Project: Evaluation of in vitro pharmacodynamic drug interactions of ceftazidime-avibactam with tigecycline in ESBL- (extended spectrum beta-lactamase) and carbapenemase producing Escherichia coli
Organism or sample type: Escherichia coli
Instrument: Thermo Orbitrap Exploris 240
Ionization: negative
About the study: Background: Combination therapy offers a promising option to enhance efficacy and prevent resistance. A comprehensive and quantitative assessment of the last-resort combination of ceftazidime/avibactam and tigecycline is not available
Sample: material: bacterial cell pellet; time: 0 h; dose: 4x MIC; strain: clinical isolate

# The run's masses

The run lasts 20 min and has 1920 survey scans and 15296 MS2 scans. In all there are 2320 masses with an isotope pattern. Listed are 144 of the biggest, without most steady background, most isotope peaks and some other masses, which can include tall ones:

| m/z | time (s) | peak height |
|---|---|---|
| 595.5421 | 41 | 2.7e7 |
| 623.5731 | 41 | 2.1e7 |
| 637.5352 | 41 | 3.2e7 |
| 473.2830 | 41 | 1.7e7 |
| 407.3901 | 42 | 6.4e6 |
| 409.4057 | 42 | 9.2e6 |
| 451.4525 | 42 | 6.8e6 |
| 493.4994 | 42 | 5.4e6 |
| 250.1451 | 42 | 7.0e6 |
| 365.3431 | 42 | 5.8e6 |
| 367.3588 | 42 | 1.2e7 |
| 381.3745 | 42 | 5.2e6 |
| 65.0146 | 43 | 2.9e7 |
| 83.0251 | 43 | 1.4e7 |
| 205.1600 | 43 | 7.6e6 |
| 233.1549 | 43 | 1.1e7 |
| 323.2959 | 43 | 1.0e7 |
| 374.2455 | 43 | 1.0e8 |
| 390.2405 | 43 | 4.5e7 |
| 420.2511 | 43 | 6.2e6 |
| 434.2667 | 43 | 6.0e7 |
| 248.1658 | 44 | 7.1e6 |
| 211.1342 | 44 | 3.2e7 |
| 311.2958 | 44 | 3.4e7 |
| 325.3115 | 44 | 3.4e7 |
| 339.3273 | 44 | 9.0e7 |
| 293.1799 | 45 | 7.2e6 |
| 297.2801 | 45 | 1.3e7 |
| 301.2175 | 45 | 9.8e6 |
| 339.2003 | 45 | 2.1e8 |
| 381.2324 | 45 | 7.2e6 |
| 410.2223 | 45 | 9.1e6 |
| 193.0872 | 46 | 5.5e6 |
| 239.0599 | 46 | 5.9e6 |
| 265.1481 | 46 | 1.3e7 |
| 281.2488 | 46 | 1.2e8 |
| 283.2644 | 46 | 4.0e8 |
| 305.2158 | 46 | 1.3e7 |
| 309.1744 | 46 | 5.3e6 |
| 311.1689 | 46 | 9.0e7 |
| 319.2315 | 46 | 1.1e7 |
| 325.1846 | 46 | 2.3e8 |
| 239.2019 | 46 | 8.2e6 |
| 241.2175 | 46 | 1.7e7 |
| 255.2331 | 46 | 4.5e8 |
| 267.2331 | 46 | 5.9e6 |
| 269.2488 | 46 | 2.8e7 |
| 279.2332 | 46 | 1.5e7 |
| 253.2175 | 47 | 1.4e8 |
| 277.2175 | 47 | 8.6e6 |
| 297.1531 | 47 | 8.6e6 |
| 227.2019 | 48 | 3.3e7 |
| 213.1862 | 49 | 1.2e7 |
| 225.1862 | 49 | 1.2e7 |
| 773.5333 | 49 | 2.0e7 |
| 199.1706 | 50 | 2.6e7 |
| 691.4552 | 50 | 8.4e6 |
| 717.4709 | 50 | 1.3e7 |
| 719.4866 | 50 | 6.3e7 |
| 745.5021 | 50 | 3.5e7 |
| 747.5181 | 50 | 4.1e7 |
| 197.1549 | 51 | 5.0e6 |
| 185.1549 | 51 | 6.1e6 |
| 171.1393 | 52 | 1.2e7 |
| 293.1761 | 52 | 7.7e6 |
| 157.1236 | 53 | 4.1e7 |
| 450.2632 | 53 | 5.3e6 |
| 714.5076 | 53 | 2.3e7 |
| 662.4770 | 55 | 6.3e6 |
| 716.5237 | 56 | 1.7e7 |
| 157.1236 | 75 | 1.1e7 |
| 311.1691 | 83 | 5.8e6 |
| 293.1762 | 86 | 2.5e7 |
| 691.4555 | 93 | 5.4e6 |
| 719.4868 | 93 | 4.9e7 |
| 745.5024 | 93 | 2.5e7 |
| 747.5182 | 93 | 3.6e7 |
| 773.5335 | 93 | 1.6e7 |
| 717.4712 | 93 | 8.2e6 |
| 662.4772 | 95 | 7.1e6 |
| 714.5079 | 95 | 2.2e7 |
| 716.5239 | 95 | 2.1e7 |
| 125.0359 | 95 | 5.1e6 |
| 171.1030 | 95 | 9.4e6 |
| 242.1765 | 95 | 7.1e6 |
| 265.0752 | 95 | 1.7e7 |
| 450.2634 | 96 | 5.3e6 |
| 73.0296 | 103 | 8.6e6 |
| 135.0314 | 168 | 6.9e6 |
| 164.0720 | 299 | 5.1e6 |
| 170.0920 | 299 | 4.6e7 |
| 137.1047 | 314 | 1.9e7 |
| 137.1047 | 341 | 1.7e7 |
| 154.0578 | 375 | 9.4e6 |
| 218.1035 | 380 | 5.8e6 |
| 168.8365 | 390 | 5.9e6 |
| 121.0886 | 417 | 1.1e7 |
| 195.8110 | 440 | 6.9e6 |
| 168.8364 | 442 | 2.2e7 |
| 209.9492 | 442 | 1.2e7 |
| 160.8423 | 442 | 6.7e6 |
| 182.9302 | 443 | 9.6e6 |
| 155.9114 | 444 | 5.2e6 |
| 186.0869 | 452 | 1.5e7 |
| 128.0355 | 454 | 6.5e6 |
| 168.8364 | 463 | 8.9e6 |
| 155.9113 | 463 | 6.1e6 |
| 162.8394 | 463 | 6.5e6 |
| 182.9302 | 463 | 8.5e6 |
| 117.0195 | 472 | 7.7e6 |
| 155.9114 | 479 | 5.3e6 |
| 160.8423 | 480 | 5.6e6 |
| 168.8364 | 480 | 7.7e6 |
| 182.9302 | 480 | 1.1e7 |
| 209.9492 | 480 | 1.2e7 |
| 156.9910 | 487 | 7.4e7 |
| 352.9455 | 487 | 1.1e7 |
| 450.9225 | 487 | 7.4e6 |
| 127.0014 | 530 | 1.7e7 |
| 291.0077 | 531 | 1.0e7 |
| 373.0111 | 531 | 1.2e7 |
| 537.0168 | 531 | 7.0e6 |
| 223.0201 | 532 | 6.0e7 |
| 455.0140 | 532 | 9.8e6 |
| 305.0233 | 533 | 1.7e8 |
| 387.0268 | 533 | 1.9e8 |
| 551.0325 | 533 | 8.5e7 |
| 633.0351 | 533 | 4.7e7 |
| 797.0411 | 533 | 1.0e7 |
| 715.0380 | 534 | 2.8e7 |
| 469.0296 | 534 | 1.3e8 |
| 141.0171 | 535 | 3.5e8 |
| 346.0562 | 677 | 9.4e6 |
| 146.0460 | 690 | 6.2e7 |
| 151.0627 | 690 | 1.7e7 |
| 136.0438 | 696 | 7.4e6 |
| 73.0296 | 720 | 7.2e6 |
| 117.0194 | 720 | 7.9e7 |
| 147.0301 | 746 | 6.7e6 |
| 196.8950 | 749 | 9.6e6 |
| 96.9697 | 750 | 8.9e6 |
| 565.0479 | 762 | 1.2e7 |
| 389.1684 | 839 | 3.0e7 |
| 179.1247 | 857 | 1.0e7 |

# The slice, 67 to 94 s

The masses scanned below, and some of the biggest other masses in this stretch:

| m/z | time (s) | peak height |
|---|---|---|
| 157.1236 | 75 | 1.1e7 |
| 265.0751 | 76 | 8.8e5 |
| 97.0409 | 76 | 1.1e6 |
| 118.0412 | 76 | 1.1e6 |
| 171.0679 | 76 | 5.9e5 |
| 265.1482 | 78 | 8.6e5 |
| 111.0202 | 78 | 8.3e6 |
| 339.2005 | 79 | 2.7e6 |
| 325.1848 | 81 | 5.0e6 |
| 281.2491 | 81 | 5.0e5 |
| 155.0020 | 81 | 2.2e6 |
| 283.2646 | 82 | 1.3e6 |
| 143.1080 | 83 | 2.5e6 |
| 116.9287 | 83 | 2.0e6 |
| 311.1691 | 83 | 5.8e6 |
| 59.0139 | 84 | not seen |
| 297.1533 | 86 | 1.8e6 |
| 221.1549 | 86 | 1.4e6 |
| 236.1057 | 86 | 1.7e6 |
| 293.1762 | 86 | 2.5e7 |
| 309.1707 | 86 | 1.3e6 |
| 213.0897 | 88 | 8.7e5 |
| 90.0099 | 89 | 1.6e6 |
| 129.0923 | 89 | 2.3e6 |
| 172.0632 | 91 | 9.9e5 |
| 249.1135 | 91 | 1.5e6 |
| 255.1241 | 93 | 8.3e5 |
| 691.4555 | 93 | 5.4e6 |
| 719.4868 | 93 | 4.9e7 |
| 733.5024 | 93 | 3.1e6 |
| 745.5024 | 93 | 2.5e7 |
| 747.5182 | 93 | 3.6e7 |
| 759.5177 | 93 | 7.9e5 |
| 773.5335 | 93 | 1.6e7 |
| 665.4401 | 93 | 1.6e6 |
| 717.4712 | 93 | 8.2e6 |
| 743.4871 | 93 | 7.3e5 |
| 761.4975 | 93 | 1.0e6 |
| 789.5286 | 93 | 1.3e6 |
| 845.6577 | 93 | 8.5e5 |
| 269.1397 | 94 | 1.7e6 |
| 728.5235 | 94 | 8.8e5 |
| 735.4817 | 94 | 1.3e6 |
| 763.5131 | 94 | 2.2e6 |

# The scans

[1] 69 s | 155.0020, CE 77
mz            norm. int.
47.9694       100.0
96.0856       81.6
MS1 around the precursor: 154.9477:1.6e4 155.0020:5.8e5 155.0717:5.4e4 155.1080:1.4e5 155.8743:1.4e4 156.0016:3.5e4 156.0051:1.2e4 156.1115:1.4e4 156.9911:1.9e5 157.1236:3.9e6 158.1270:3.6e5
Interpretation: Tentative composition C3H7O5S-. This scan alone may not settle the call.

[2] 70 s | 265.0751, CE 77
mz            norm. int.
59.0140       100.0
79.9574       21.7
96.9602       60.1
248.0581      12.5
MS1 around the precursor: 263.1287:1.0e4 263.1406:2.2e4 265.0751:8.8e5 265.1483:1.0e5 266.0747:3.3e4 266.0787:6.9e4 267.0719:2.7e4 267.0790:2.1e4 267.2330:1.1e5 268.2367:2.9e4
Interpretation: Composition C10H17O6S-; not identified further. This scan alone may not settle the call. Estimated probability 0.96.
Peaks: 59.0140: C2H3O2-; 96.9602: HO4S-

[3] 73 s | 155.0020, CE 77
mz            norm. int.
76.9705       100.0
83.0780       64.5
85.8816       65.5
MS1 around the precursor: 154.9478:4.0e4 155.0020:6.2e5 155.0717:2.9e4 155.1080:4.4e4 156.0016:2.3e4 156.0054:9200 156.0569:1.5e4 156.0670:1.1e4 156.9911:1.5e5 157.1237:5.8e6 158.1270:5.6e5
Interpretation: Tentative composition C3H7O5S-.

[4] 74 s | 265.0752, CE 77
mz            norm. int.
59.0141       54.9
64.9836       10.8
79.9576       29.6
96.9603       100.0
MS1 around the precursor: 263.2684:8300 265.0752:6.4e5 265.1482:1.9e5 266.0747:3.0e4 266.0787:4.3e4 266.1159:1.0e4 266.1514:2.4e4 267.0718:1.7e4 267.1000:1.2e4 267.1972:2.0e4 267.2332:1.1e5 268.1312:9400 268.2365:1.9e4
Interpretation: Tentative composition C10H17O6S-. Estimated probability 0.72.
Peaks: 59.0141: C2H3O2-; 96.9603: HO4S-

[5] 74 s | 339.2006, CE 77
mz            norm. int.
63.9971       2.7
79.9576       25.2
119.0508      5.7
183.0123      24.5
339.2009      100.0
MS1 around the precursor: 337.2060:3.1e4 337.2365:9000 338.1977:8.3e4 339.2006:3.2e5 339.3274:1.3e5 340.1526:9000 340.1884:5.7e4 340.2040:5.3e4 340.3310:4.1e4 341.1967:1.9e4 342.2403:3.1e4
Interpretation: Probably not a sample metabolite as such: calcium adduct ion, CaC13H35N2O3S-. Estimated probability 0.50.

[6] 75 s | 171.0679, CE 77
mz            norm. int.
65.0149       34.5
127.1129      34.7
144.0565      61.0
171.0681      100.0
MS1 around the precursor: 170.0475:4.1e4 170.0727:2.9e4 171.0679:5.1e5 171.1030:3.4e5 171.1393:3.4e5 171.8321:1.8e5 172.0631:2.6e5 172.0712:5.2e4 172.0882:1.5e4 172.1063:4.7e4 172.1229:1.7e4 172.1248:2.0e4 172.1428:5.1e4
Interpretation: Likely formula C9H8N4 ([M-H]-, ion C9H7N4-). Estimated probability 0.82. The spectrum may be mixed.
Peaks: 65.0149: C3HN2-; 144.0565: C8H6N3- (HCN lost); 171.0681: C9H7N4- precursor

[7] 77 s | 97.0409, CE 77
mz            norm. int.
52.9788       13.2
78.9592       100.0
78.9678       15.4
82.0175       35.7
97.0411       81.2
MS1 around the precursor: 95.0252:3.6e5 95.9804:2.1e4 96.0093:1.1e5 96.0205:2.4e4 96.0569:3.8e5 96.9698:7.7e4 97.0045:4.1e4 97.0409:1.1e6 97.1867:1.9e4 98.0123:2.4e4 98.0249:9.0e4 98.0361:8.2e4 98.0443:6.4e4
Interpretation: Composition C4H5N2O-; not identified further. This scan alone may not settle the call.

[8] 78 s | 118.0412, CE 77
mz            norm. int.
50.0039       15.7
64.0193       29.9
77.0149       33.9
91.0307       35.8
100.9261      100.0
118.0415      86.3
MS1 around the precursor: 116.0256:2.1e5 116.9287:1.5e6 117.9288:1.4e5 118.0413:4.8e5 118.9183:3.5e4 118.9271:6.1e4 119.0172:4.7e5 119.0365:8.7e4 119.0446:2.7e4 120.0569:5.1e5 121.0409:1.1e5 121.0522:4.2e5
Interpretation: Likely formula C6H5N3 ([M-H]-, ion C6H4N3-). Estimated probability 0.95.
Ranked candidates for C6H5N3 [M-H]-: 5H-pyrrolo[2,3-b]pyrazine, c1cnc2[nH]ccc2n1, p=0.07; propane-1,1,3-tricarbonitrile, N#CCCC(C#N)C#N, p=0.05; Pyrazolopyrimidine, c1cnc2ccnn2c1, p=0.03; not listed, p=0.85
Peaks: 50.0039: C3N- (C3H4N2 lost); 64.0193: C4H2N- (C2H2N2 lost); 77.0149: C4HN2- (C2H3N lost); 91.0307: C5H3N2- (HCN lost); 118.0415: C6H4N3- precursor

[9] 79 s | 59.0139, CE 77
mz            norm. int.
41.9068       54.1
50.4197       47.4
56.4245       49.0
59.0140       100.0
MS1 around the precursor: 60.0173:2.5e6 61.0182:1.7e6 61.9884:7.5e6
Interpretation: Composition C2H3O2-; not identified further. This scan alone may not settle the call. Some main peaks are unassigned, so the spectrum may be mixed.

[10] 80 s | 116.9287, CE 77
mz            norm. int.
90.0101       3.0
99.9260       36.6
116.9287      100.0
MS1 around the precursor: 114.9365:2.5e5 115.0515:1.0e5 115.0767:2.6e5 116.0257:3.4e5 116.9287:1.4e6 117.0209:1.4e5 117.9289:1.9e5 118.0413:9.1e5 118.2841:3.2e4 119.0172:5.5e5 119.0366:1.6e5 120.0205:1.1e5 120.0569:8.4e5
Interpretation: Reads as inorganic or metal-containing ion. Estimated probability 0.65.

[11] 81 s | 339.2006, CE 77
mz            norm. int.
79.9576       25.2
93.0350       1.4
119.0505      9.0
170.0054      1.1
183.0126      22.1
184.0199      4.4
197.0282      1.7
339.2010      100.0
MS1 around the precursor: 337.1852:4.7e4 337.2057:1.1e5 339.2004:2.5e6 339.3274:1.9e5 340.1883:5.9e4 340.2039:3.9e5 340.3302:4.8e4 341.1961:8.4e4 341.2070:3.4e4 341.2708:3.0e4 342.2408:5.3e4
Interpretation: Probably not a sample metabolite as such: calcium adduct ion, CaC13H35N2O3S-. Estimated probability 0.50.

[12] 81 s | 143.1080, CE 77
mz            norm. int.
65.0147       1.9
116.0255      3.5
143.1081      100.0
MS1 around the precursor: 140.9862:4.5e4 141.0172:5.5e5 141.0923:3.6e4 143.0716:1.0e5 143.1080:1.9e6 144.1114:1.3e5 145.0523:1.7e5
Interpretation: Likely formula C8H16O2 ([M-H]-, ion C8H15O2-).

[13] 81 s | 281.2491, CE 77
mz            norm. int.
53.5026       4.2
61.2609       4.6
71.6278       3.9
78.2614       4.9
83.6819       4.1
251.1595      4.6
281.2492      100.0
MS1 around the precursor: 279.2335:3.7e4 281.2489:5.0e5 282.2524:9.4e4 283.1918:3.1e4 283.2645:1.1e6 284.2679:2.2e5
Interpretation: Composition C18H33O2-; not identified further. This scan alone may not settle the call.

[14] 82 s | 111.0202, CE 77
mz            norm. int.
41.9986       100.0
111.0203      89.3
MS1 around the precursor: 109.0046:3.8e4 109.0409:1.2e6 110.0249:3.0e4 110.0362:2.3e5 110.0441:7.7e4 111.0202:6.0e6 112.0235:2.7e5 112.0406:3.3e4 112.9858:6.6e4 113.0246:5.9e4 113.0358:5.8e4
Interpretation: Composition C4H3N2O2-; not identified further. This scan alone may not settle the call. Estimated probability 0.98.
Peaks: 41.9986: CNO- (C3H3NO lost); 111.0203: C4H3N2O2- precursor

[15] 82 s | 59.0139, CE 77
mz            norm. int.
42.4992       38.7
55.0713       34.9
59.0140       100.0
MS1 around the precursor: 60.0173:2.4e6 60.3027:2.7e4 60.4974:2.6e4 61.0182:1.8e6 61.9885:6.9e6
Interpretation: Composition C2H3O2-; not identified further. This scan alone may not settle the call.

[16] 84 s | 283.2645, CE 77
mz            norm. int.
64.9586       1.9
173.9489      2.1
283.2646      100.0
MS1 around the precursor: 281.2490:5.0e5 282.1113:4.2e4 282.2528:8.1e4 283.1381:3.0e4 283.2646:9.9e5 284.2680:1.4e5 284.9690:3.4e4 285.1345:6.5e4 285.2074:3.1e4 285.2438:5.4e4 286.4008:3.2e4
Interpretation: Composition C18H35O2-; not identified further. This scan alone may not settle the call.

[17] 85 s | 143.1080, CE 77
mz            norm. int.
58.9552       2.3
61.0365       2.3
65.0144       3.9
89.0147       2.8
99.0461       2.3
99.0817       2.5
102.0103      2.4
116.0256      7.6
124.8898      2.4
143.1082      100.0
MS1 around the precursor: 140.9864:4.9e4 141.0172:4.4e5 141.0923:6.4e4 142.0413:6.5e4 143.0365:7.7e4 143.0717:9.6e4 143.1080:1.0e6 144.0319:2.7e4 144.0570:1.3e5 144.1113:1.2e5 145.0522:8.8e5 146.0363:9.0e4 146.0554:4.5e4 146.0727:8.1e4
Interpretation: Likely formula C8H16O2 ([M-H]-, ion C8H15O2-).

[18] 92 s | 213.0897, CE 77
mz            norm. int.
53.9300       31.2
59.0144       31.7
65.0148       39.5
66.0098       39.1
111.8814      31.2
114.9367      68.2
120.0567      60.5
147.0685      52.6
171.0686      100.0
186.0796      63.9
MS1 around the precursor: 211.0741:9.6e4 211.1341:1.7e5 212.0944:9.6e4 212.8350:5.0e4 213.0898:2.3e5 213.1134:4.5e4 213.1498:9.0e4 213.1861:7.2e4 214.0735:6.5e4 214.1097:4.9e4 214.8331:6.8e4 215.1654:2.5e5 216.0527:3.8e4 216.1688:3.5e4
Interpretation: Tentative composition C10H9N6-. Estimated probability 0.59. The spectrum may be mixed.
Peaks: 65.0148: C3HN2-; 120.0567: C6H6N3- (C4H3N3 lost); 147.0685: C7H7N4- (C3H2N2 lost); 171.0686: C9H7N4- (CH2N2 lost); 186.0796: C9H8N5- (HCN lost)

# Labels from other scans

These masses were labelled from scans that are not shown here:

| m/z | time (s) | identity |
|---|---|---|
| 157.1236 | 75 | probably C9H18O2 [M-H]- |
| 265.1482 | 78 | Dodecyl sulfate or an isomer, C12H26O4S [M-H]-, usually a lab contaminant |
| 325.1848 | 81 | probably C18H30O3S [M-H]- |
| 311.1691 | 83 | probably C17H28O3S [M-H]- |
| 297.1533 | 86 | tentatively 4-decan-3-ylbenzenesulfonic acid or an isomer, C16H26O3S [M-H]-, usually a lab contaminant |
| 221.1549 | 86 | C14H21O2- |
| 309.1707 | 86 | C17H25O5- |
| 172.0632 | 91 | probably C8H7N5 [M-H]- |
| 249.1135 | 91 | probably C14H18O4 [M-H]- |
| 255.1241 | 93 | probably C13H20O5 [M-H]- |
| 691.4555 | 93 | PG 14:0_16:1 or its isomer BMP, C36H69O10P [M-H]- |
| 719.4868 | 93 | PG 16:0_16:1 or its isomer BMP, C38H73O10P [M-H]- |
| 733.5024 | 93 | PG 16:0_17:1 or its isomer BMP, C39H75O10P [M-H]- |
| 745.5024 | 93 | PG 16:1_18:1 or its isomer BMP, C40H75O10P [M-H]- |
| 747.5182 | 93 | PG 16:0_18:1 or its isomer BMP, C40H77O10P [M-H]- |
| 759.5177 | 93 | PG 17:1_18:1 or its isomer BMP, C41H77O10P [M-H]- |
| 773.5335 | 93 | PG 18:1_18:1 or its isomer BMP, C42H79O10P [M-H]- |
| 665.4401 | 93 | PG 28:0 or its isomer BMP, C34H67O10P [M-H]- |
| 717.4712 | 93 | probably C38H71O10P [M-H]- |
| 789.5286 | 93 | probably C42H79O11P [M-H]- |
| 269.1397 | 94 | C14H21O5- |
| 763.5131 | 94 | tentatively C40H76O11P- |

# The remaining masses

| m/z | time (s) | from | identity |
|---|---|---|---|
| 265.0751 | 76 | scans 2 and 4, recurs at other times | probably C10H17O6S- (perhaps background, or a peak's tail) |
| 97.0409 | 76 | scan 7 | probably C4H5N2O- |
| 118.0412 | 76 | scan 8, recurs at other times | probably C6H5N3 [M-H]- (perhaps background, or a peak's tail) |
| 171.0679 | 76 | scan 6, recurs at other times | probably C9H8N4 [M-H]- (the spectrum may be mixed) (perhaps background, or a peak's tail) |
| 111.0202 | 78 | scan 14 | probably C4H3N2O2- |
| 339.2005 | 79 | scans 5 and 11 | probably a calcium adduct ion |
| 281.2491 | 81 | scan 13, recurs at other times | probably C18H33O2- (perhaps background, or a peak's tail) |
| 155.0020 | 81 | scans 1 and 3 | tentatively C3H7O5S- |
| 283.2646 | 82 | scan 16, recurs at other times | probably C18H35O2- (perhaps background, or a peak's tail) |
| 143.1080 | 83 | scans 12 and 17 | probably C8H16O2 [M-H]- |
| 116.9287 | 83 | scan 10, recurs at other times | probably an inorganic or metal-containing ion (perhaps background, or a peak's tail) |
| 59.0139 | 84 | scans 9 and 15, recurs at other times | probably C2H3O2- (the spectrum may be mixed) (not in the survey scan, so doubtful) (perhaps background, or a peak's tail) |
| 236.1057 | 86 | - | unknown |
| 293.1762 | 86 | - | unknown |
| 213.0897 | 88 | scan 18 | tentatively C10H9N6- (the spectrum may be mixed) |
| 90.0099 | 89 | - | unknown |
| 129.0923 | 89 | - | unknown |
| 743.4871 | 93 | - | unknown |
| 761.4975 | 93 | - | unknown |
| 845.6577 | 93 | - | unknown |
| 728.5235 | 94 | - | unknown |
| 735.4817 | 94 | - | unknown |